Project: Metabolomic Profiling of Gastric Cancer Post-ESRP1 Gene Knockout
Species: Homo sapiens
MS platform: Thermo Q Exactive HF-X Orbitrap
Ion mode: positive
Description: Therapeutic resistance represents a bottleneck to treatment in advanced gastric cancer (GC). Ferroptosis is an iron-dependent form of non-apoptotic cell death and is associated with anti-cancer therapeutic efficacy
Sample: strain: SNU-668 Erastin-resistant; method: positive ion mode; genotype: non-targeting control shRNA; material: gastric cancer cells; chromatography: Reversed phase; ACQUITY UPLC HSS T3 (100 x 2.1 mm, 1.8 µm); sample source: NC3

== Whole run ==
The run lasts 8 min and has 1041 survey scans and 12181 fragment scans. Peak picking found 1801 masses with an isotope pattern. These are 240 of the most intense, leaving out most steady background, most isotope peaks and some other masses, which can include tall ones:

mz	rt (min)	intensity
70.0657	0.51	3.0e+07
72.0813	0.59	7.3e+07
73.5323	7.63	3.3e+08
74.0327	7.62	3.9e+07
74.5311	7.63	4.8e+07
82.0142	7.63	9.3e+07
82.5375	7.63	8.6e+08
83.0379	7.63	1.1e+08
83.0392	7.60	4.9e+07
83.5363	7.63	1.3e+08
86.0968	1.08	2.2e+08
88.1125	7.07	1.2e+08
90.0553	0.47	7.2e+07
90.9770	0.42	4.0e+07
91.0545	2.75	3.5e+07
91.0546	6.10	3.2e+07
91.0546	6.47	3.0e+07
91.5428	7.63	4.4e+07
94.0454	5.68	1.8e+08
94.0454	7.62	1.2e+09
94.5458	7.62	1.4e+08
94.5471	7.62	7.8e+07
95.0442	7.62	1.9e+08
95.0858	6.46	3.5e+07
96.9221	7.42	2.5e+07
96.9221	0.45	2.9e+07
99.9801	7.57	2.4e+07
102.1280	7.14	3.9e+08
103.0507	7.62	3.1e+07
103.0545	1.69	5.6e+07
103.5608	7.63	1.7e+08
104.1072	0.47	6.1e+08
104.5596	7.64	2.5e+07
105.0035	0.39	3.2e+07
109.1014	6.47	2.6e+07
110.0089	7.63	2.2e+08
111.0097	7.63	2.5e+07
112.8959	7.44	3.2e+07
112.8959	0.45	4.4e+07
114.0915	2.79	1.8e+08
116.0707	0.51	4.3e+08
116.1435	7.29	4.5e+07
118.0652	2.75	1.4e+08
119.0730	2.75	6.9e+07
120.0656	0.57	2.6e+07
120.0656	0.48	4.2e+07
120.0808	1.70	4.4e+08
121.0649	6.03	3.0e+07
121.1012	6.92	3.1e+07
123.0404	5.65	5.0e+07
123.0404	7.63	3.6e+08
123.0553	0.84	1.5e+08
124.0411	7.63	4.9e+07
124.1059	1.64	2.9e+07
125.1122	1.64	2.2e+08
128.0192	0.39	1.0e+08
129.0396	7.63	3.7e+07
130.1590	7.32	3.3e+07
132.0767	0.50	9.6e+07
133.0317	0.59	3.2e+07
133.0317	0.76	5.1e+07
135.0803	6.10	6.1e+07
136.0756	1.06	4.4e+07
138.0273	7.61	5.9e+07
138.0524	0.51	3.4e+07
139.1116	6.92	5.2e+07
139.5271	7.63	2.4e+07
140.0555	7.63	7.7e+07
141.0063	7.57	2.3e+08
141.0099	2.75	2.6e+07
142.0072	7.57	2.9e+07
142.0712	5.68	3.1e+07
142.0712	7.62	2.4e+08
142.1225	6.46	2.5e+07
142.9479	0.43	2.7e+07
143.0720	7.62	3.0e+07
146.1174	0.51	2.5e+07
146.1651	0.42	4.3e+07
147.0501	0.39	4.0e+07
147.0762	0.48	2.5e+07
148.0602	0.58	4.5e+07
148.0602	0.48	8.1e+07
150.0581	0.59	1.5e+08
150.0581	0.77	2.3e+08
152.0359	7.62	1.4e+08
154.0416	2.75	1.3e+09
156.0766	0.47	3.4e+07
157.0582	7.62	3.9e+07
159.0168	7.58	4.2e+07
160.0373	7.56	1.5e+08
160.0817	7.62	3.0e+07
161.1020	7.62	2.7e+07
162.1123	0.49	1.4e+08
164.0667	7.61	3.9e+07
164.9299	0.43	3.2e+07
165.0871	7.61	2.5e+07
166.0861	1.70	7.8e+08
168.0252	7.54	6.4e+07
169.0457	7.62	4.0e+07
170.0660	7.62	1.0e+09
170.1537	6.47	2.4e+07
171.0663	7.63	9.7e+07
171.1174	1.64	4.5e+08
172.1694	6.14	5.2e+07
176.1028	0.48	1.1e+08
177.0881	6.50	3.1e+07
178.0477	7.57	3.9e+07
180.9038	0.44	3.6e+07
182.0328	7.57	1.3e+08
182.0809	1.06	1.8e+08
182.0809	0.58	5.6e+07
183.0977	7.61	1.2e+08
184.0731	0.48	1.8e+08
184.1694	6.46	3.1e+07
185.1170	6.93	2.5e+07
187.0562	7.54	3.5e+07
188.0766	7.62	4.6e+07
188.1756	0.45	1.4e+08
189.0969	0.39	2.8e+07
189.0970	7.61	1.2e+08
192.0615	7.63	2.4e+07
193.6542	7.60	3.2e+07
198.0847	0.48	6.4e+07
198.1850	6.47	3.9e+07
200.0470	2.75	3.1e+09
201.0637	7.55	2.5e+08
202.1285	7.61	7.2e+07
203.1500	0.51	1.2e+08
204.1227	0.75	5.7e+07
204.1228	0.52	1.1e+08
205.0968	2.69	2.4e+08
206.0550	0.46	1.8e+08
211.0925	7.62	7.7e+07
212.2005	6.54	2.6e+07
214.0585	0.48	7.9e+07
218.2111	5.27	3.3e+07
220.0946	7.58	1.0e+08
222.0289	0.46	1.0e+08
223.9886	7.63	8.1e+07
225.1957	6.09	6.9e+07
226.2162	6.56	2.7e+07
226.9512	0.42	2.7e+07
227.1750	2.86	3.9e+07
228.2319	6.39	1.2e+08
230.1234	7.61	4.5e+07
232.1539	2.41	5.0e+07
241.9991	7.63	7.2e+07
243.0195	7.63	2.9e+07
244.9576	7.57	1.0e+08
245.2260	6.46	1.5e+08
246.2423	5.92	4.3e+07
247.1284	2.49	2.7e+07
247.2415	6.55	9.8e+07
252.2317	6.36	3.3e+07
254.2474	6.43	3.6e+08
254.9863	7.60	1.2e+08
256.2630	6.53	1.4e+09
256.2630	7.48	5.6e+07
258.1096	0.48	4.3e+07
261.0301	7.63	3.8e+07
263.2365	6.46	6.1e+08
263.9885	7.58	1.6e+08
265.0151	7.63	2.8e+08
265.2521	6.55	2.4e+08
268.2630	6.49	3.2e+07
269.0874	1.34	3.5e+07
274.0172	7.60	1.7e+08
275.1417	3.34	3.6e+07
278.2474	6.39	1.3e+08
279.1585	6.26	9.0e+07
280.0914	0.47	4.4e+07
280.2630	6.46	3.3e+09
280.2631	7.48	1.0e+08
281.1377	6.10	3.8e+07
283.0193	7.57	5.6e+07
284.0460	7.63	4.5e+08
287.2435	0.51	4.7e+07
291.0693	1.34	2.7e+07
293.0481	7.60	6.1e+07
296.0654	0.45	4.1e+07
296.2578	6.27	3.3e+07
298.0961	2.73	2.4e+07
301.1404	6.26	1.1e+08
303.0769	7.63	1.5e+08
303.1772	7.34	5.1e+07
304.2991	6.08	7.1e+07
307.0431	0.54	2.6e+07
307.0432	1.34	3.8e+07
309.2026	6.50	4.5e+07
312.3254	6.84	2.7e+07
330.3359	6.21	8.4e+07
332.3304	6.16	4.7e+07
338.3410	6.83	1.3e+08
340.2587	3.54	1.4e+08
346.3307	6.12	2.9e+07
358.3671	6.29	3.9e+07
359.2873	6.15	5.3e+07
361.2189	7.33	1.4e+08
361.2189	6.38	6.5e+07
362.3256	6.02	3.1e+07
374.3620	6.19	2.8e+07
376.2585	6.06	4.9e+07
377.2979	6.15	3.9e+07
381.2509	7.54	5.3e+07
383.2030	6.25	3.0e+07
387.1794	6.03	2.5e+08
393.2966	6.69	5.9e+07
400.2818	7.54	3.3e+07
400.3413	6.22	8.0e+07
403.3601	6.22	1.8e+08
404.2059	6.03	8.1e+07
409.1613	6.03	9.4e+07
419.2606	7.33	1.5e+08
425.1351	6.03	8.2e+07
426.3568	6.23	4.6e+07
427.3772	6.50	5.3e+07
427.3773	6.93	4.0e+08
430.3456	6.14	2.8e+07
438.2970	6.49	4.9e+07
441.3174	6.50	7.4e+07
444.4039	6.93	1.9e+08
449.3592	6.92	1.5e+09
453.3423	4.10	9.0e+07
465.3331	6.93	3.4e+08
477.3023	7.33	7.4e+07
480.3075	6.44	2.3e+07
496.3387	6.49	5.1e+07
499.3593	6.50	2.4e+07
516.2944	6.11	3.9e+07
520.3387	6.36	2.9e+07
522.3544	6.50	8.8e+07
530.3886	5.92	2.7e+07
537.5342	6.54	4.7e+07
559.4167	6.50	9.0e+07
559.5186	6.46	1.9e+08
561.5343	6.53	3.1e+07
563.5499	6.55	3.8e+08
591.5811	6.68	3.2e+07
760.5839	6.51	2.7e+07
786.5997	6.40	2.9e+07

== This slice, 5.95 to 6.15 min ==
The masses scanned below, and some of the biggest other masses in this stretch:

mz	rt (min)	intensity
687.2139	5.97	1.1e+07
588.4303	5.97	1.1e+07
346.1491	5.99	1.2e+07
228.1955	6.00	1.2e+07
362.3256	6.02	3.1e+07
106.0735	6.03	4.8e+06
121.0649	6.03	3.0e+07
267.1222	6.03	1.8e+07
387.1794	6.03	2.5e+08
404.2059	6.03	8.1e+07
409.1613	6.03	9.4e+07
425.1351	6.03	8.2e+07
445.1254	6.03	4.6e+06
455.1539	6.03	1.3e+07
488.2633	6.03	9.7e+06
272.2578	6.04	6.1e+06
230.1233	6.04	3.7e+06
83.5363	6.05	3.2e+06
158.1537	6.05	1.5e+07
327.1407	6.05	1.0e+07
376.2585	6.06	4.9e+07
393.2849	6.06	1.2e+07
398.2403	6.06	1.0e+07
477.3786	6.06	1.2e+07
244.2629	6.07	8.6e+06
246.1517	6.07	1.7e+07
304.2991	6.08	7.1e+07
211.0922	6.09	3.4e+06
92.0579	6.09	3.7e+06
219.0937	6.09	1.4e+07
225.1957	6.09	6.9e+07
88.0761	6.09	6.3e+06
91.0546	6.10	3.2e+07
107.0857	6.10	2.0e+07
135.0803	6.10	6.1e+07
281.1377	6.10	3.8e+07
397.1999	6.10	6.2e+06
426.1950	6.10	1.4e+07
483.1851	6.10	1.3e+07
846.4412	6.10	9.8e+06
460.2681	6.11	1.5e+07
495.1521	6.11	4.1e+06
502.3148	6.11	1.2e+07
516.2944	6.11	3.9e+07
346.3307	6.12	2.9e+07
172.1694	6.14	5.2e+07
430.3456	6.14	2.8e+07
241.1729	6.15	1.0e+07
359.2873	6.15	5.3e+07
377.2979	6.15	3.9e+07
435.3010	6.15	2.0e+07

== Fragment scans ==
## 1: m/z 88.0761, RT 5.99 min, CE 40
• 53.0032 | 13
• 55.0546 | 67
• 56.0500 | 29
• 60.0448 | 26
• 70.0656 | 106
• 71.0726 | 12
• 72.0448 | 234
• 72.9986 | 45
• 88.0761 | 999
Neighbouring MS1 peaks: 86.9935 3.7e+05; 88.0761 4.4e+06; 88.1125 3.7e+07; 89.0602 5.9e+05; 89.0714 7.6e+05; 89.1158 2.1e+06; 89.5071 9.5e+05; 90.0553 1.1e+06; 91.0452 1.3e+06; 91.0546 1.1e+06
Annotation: Ion formula C4H10NO+; adduct and structure open. Estimated probability 0.92.
Ranked candidates for C4H9NO [M+H]+:
Isobutyramide, CC(C)C(N)=O, p=34%
Dimethylacetamide, CC(=O)N(C)C, p=17%
Butyramide, CCCC(N)=O, p=13%
2-amino-2-methylcyclopropan-1-ol, CC1(N)CC1O, p=4%
butanal oxime, CCCC=NO, p=4%
not listed, p=28%
Peak assignments:
m/z 88.0761 C4H10NO+ precursor
m/z 72.0448 C3H6NO+
m/z 70.0656 C4H8N+
m/z 60.0448 C2H6NO+
m/z 56.0500 C3H6N+

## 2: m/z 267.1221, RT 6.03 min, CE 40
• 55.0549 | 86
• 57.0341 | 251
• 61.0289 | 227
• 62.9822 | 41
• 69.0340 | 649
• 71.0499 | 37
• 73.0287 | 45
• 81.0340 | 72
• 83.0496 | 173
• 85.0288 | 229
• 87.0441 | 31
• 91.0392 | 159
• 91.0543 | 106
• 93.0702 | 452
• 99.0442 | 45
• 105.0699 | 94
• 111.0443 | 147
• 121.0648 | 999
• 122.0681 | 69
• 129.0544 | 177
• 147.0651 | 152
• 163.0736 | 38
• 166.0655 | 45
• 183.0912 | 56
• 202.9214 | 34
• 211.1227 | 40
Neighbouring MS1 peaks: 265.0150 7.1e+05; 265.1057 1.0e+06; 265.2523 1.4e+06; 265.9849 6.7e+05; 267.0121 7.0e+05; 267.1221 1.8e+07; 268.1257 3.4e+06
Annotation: Ion formula C14H19O5+; adduct and structure open. Estimated probability 1.00.
Ranked candidates for C14H20O6 [M+H-H2O]+:
Cc1ccc(C2OC(CO)C(O)C(C(O)CO)O2)cc1, p=6%
Cc1ccc(C2OCC(O)C(C(O)C(O)CO)O2)cc1, p=6%
not listed, p=88%
Peak assignments:
m/z 147.0651 C6H11O4+
m/z 129.0544 C6H9O3+
m/z 121.0648 C8H9O+
m/z 111.0443 C6H7O2+
m/z 105.0699 C8H9+
m/z 99.0442 C5H7O2+
m/z 93.0702 C7H9+
m/z 91.0543 C7H7+
m/z 91.0392 C3H7O3+
m/z 85.0288 C4H5O2+
m/z 83.0496 C5H7O+
m/z 81.0340 C5H5O+
m/z 73.0287 C3H5O2+
m/z 69.0340 C4H5O+
m/z 61.0289 C2H5O2+
m/z 57.0341 C3H5O+
m/z 55.0549 C4H7+

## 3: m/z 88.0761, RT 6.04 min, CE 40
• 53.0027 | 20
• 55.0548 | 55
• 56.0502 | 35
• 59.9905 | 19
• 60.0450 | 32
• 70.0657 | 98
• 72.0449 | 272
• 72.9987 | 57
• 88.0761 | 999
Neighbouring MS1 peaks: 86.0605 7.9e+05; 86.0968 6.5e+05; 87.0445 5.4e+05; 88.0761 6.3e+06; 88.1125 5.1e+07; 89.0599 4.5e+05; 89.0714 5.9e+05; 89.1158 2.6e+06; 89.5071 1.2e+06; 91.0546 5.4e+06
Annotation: Ion formula C4H10NO+; adduct and structure open. Estimated probability 0.92.
Ranked candidates for C4H9NO [M+H]+:
Isobutyramide, CC(C)C(N)=O, p=34%
Dimethylacetamide, CC(=O)N(C)C, p=17%
Butyramide, CCCC(N)=O, p=13%
2-amino-2-methylcyclopropan-1-ol, CC1(N)CC1O, p=4%
butanal oxime, CCCC=NO, p=4%
not listed, p=28%
Peak assignments:
m/z 88.0761 C4H10NO+ precursor
m/z 72.0449 C3H6NO+
m/z 70.0657 C4H8N+
m/z 60.0450 C2H6NO+
m/z 56.0502 C3H6N+

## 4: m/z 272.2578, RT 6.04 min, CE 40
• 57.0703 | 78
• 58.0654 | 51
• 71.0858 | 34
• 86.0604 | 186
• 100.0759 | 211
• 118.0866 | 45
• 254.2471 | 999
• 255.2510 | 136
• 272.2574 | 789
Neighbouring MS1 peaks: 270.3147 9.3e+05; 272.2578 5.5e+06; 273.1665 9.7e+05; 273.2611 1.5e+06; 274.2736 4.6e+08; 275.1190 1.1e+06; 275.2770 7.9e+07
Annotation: C16H34NO2+; most likely C16H33NO2 as [M+H]+. No structure assigned. Estimated probability 0.81.
Ranked candidates for C16H33NO2 [M+H]+:
CCCCCCCCCCCCN1CCOC(O)C1 (in silico), p=11%
not listed, p=89%
Peak assignments:
m/z 272.2574 C16H34NO2+ precursor
m/z 254.2471 C16H32NO+
m/z 118.0866 C5H12NO2+
m/z 100.0759 C5H10NO+
m/z 86.0604 C4H8NO+
m/z 58.0654 C3H8N+
m/z 57.0703 C4H9+

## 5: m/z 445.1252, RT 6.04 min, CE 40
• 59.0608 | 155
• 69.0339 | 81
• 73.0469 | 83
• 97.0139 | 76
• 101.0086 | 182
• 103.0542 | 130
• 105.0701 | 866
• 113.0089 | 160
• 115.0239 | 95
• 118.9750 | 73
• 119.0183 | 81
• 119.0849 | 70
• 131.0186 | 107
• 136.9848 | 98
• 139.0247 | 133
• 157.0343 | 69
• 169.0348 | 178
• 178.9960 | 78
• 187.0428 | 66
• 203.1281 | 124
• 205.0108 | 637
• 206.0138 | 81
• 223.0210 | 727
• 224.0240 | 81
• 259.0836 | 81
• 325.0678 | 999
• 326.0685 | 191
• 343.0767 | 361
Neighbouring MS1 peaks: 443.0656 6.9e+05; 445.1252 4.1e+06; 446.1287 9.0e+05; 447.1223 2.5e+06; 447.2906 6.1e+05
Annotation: Low-mass fragments fit 105.0701 C8H9+, 103.0542 C8H7+, 69.0339 C4H5O+, 59.0608 C2H7N2+.

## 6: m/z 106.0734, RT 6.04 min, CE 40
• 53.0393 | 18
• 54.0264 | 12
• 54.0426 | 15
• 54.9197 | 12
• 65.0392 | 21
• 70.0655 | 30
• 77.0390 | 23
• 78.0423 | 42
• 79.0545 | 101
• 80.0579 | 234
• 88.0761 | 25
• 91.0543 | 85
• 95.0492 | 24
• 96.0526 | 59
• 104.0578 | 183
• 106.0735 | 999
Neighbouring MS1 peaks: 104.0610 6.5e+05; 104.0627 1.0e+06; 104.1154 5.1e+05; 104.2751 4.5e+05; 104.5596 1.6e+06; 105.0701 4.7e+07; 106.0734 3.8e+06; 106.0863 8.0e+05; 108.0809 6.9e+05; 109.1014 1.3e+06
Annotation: Mass differences fit C2H4 to 78.0423.

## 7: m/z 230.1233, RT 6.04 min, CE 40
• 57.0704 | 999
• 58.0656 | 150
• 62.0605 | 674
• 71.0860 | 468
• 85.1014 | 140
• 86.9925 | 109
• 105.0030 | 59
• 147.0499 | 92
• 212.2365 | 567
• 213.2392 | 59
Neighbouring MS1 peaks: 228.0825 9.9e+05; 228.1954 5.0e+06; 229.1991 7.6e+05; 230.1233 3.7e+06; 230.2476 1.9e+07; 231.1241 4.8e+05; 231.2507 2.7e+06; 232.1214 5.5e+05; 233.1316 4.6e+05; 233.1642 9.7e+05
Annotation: Low-mass fragments fit 71.0860 C5H11+, 62.0605 C2H8NO+, 58.0656 C3H8N+, 57.0704 C4H9+. The spectrum may be mixed.

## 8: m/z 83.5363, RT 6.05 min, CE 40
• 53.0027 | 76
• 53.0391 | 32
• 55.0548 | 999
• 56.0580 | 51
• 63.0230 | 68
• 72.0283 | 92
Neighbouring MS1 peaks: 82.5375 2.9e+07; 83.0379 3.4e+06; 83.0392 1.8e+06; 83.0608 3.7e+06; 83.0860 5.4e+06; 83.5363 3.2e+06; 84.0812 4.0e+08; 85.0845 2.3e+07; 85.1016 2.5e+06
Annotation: Unknown. The spectrum may be mixed.

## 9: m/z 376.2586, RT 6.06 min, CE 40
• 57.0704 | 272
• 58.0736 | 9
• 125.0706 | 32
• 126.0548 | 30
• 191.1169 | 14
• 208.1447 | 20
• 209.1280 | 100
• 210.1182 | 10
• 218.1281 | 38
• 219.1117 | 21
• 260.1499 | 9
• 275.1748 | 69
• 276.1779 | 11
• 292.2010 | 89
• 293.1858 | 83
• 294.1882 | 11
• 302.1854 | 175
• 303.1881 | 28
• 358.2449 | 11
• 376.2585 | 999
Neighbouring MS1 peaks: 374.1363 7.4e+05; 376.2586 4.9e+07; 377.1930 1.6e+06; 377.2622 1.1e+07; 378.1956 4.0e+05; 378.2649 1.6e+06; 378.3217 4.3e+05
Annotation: [M+H]+ of C21H33N3O3, probably CC(C)(C)C(=O)Nc1cc(NC(=O)C(C)(C)C)cc(NC(=O)C(C)(C)C)c1. Estimated probability 0.75.
Ranked candidates for C21H33N3O3 [M+H]+:
CC(C)(C)C(=O)Nc1cc(NC(=O)C(C)(C)C)cc(NC(=O)C(C)(C)C)c1, p=75%
not listed, p=25%
Peak assignments:
m/z 376.2585 C21H34N3O3+ precursor
m/z 293.1858 C16H25N2O3+
m/z 275.1748 C16H23N2O2+
m/z 218.1281 C12H16N3O+
m/z 209.1280 C11H17N2O2+
m/z 208.1447 C11H18N3O+
m/z 126.0548 C6H8NO2+
m/z 125.0706 C6H9N2O+
m/z 57.0704 C4H9+

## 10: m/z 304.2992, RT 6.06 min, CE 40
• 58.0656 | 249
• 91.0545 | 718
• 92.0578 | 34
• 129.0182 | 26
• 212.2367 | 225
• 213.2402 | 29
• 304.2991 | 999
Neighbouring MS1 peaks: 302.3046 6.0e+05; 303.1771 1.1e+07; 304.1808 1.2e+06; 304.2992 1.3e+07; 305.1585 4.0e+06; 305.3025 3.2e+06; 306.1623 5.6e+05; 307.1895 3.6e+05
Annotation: Benzododecinium, CCCCCCCCCCCC[N+](C)(C)Cc1ccccc1 or a close isomer (C21H38N, [M]+). Estimated probability 0.95.
Ranked candidates for C21H38N [M]+:
Benzododecinium, CCCCCCCCCCCC[N+](C)(C)Cc1ccccc1, p=48%
not listed, p=52%
Peak assignments:
m/z 304.2991 C21H38N+ precursor
m/z 212.2367 C14H30N+
m/z 91.0545 C7H7+
m/z 58.0656 C3H8N+

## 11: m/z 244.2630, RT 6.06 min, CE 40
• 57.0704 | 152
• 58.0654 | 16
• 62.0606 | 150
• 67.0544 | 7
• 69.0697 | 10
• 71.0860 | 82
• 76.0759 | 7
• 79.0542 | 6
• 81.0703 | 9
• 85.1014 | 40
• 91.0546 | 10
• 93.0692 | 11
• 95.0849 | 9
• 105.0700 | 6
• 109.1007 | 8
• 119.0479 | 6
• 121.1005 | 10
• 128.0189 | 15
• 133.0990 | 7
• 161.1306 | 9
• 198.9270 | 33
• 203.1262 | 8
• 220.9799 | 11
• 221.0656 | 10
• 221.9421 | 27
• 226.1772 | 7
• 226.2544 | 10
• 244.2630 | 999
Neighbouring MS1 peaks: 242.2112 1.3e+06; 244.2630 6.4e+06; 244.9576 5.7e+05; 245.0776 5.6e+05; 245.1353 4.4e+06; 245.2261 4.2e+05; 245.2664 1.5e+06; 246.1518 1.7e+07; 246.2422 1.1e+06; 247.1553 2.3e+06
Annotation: C15H34NO+; most likely C15H33NO as [M+H]+. No structure assigned. Estimated probability 0.94.
Ranked candidates for C15H33NO [M+H]+:
2-(tridecan-2-ylamino)ethanol, CCCCCCCCCCCC(C)NCCO, p=15%
not listed, p=85%
Peak assignments:
m/z 244.2630 C15H34NO+ precursor
m/z 109.1007 C8H13+
m/z 95.0849 C7H11+
m/z 85.1014 C6H13+
m/z 81.0703 C6H9+
m/z 76.0759 C3H10NO+
m/z 71.0860 C5H11+
m/z 69.0697 C5H9+
m/z 67.0544 C5H7+
m/z 62.0606 C2H8NO+
m/z 58.0654 C3H8N+
m/z 57.0704 C4H9+

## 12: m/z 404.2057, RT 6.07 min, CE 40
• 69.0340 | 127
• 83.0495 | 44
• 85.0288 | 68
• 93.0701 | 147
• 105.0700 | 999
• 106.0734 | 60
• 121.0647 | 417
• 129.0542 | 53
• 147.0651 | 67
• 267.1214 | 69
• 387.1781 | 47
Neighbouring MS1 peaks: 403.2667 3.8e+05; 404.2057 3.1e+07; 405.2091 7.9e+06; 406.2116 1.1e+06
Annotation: C22H30NO6+; most likely C22H26O6 as [M+NH4]+. No structure assigned. Estimated probability 0.97.
Ranked candidates for C22H26O6 [M+NH4]+:
Cc1ccc(C2OC3COC(c4ccc(C)cc4)OC3C(C(O)CO)O2)cc1, p=47%
Cc1ccc(C2OCC(C(O)C(O)C3COC(c4ccc(C)cc4)O3)O2)cc1, p=9%
Cc1ccccc1C1OC2COC(c3ccccc3C)OC2C(C(O)CO)O1, p=4%
Cc1ccc(C2OCC(C3OC(c4ccc(C)cc4)OC3C(O)CO)O2)cc1, p=3%
not listed, p=37%
Peak assignments:
m/z 147.0651 C6H11O4+
m/z 129.0542 C6H9O3+
m/z 121.0647 C8H9O+
m/z 105.0700 C8H9+
m/z 93.0701 C7H9+
m/z 85.0288 C4H5O2+
m/z 83.0495 C5H7O+
m/z 69.0340 C4H5O+

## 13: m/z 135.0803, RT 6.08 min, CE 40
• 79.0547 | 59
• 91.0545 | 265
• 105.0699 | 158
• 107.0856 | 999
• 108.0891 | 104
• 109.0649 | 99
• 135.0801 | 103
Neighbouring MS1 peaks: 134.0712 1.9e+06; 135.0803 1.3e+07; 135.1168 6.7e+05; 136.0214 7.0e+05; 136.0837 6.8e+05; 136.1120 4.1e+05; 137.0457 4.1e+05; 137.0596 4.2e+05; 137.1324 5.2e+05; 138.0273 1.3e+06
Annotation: Ion formula C9H11O+; adduct and structure open. Estimated probability 1.00. Likely class: Benzene and substituted derivatives. May be an in-source fragment.
Peak assignments:
m/z 135.0801 C9H11O+ precursor
m/z 109.0649 C7H9O+
m/z 107.0856 C8H11+
m/z 105.0699 C8H9+
m/z 91.0545 C7H7+
m/z 79.0547 C6H7+

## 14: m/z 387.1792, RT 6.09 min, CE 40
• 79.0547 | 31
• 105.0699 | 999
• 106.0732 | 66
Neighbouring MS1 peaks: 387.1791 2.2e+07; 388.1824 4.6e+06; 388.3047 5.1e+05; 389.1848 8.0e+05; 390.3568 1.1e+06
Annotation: Appears at about the same time as scan 12, and together they fit one molecule, C22H26O6, as [M+NH4]+ there and [M+H]+ here. [M+H]+ of C22H26O6; best candidate, uncertain: Cc1ccc(C2OC3COC(c4ccc(C)cc4)OC3C(C(O)CO)O2)cc1. Estimated probability 0.59.
Ranked candidates for C22H26O6 [M+H]+:
Cc1ccc(C2OC3COC(c4ccc(C)cc4)OC3C(C(O)CO)O2)cc1, p=59%
not listed, p=41%
Peak assignments:
m/z 105.0699 C8H9+

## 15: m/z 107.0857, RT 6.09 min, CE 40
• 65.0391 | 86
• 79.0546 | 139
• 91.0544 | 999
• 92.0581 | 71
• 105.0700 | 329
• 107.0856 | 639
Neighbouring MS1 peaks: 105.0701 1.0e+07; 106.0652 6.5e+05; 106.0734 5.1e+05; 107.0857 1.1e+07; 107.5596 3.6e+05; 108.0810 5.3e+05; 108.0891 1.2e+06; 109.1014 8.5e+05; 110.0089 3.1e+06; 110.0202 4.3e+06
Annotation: Elutes with scan 13, whose fragments include this mass, so it may be a piece broken off in the ion source. Going by this scan only: Ion formula C8H11+; adduct and structure open. Estimated probability 1.00.
Ranked candidates for C8H12O [M+H-H2O]+:
2,5-dimethylcyclohexa-2,4-dien-1-ol, CC1=CC=C(C)C(O)C1, p=7%
1,5-dimethylcyclohexa-2,4-dien-1-ol, CC1=CC=CC(C)(O)C1, p=6%
1,4-dimethylcyclohexa-2,4-dien-1-ol, CC1=CCC(C)(O)C=C1, p=5%
not listed, p=82%
Peak assignments:
m/z 107.0856 C8H11+ precursor
m/z 91.0544 C7H7+
m/z 79.0546 C6H7+
m/z 65.0391 C5H5+

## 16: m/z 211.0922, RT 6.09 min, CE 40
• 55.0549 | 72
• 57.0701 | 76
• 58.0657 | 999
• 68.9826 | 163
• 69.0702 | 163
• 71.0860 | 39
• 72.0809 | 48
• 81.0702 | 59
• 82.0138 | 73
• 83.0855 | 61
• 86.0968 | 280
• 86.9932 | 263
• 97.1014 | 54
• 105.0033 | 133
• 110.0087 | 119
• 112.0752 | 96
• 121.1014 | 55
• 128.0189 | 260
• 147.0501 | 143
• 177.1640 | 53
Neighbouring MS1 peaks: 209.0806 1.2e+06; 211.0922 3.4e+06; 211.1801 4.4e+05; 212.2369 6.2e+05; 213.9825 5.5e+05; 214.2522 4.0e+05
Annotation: Low-mass fragments fit 121.1014 C9H13+, 97.1014 C7H13+, 86.0968 C5H12N+, 83.0855 C6H11+, 81.0702 C6H9+, 69.0702 C5H9+, 58.0657 C3H8N+. Possible markers: 86.0968 (leucine or isoleucine immonium). Tentative formulas, best first: C6H15N2O6+, score 0.49.

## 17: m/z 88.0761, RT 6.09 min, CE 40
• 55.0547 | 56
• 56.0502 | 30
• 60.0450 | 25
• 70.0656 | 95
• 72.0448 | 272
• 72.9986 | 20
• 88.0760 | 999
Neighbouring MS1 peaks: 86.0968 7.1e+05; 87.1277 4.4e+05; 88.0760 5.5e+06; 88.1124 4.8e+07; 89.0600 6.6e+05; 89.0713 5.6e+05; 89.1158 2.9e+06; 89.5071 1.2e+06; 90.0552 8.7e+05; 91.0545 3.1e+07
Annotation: C4H10NO+; most likely C4H9NO as [M+H]+. No structure assigned. Estimated probability 0.74. The spectrum may be mixed.
Ranked candidates for C4H9NO [M+H]+:
Dimethylacetamide, CC(=O)N(C)C, p=34%
Butyramide, CCCC(N)=O, p=14%
Isobutyramide, CC(C)C(N)=O, p=11%
3-aminobut-3-en-1-ol, C=C(N)CCO, p=4%
3-iminobutan-1-ol, CC(=N)CCO, p=4%
not listed, p=33%
Peak assignments:
m/z 88.0760 C4H10NO+ precursor
m/z 72.0448 C3H6NO+
m/z 70.0656 C4H8N+
m/z 60.0450 C2H6NO+
m/z 56.0502 C3H6N+

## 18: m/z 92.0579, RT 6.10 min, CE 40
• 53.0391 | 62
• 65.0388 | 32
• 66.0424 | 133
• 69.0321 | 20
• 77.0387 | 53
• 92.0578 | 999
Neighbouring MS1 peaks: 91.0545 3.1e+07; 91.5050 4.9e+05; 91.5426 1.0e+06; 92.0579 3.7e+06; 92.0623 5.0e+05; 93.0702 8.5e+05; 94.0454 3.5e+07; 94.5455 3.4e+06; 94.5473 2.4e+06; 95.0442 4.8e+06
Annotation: No annotation.

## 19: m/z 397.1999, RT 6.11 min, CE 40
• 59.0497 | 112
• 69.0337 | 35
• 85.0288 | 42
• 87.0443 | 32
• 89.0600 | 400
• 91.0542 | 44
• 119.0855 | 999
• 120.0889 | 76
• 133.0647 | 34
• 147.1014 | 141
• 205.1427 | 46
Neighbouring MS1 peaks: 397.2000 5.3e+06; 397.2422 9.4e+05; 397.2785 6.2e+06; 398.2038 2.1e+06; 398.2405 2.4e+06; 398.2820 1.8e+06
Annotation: Ion formula probably C24H29O5+. A better scan would help confirm this. Estimated probability 0.78. The spectrum may be mixed.
Peak assignments:
m/z 205.1427 C10H21O4+
m/z 147.1014 C7H15O3+
m/z 119.0855 C9H11+
m/z 91.0542 C7H7+
m/z 85.0288 C4H5O2+
m/z 59.0497 C3H7O+

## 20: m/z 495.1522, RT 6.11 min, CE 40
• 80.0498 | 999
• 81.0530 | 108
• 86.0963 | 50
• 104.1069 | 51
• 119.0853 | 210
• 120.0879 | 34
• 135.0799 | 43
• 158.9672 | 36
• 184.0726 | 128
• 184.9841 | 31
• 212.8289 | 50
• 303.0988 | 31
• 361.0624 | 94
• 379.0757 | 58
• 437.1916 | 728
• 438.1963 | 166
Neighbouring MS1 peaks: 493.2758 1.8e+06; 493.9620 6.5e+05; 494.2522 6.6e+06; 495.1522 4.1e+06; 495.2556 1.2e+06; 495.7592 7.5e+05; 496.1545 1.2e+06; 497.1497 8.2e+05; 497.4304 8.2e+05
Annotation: Low-mass fragments fit 119.0853 C9H11+, 104.1069 C5H14NO+, 80.0498 C5H6N+.

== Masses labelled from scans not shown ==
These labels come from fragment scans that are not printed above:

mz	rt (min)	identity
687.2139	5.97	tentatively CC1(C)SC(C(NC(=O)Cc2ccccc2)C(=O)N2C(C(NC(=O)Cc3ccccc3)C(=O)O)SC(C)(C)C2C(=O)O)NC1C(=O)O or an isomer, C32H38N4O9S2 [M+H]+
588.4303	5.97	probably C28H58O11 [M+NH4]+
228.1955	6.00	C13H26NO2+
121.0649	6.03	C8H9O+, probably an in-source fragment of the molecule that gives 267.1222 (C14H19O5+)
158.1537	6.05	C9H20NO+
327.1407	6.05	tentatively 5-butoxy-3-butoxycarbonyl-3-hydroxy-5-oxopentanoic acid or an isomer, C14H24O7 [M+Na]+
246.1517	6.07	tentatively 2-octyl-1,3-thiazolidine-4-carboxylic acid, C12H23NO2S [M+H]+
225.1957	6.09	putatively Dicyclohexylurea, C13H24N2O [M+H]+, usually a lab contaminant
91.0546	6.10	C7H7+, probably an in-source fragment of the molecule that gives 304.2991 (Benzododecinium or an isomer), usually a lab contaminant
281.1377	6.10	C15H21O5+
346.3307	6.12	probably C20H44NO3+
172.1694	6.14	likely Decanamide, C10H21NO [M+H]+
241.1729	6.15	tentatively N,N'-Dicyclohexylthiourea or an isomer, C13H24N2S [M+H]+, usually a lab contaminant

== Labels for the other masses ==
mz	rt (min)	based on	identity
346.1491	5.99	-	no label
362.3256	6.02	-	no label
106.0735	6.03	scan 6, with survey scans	probably an isotope peak of 105.0701
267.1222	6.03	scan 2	C14H19O5+
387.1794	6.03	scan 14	tentatively Cc1ccc(C2OC3COC(c4ccc(C)cc4)OC3C(C(O)CO)O2)cc1, C22H26O6 [M+H]+
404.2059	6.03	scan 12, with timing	probably [M+NH4]+ of the molecule that gives 387.1794 (C22H26O6)
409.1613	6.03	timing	probably [M+Na]+ of the molecule that gives 387.1794 (C22H26O6)
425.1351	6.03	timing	probably [M+K]+ of the molecule that gives 387.1794 (C22H26O6)
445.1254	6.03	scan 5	no label
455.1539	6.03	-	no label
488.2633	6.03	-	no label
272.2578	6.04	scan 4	probably C16H33NO2 [M+H]+
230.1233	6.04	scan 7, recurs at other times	no label (perhaps background, or a peak's tail)
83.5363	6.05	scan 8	no label
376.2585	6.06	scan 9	likely CC(C)(C)C(=O)Nc1cc(NC(=O)C(C)(C)C)cc(NC(=O)C(C)(C)C)c1, C21H33N3O3 [M+H]+, usually a lab contaminant
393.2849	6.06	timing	probably [M+NH4]+ of the molecule that gives 376.2585 (C21H33N3O3), usually a lab contaminant
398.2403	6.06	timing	probably [M+Na]+ of the molecule that gives 376.2585 (C21H33N3O3), usually a lab contaminant
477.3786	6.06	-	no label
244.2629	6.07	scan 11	probably C15H33NO [M+H]+
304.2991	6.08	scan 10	Benzododecinium or an isomer, C21H38N [M]+, usually a lab contaminant
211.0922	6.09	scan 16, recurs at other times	no label (perhaps background, or a peak's tail)
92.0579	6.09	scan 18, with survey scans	probably an isotope peak of 91.0546
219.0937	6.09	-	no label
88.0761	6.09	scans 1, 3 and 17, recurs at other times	probably C4H9NO [M+H]+ (the spectrum may be mixed) (perhaps background, or a peak's tail)
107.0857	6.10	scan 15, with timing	C8H11+, probably an in-source fragment of the molecule that gives 135.0803 (C9H11O+)
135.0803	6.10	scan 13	C9H11O+
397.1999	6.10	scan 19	tentatively C24H29O5+ (the spectrum may be mixed)
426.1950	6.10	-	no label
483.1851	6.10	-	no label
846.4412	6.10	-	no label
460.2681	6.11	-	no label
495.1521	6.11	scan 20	no label
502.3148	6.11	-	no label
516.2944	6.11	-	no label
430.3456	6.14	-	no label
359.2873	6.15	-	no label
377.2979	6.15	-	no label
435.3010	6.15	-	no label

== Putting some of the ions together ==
- At 6.03 min, 4 masses probably come from one molecule, tentatively Cc1ccc(C2OC3COC(c4ccc(C)cc4)OC3C(C(O)CO)O2)cc1 (C22H26O6): 387.1794 [M+H]+, 409.1613 [M+Na]+, 404.2059 [M+NH4]+ and 425.1351 [M+K]+.
- At 6.06 min, 3 masses probably come from one molecule, likely CC(C)(C)C(=O)Nc1cc(NC(=O)C(C)(C)C)cc(NC(=O)C(C)(C)C)c1 (C21H33N3O3), usually a lab contaminant: 376.2585 [M+H]+, 398.2403 [M+Na]+ and 393.2849 [M+NH4]+.
- At 6.08 min, 2 masses probably come from one molecule, Benzododecinium or an isomer (C21H38N), usually a lab contaminant: 304.2991 [M]+ and 91.0546 fragment.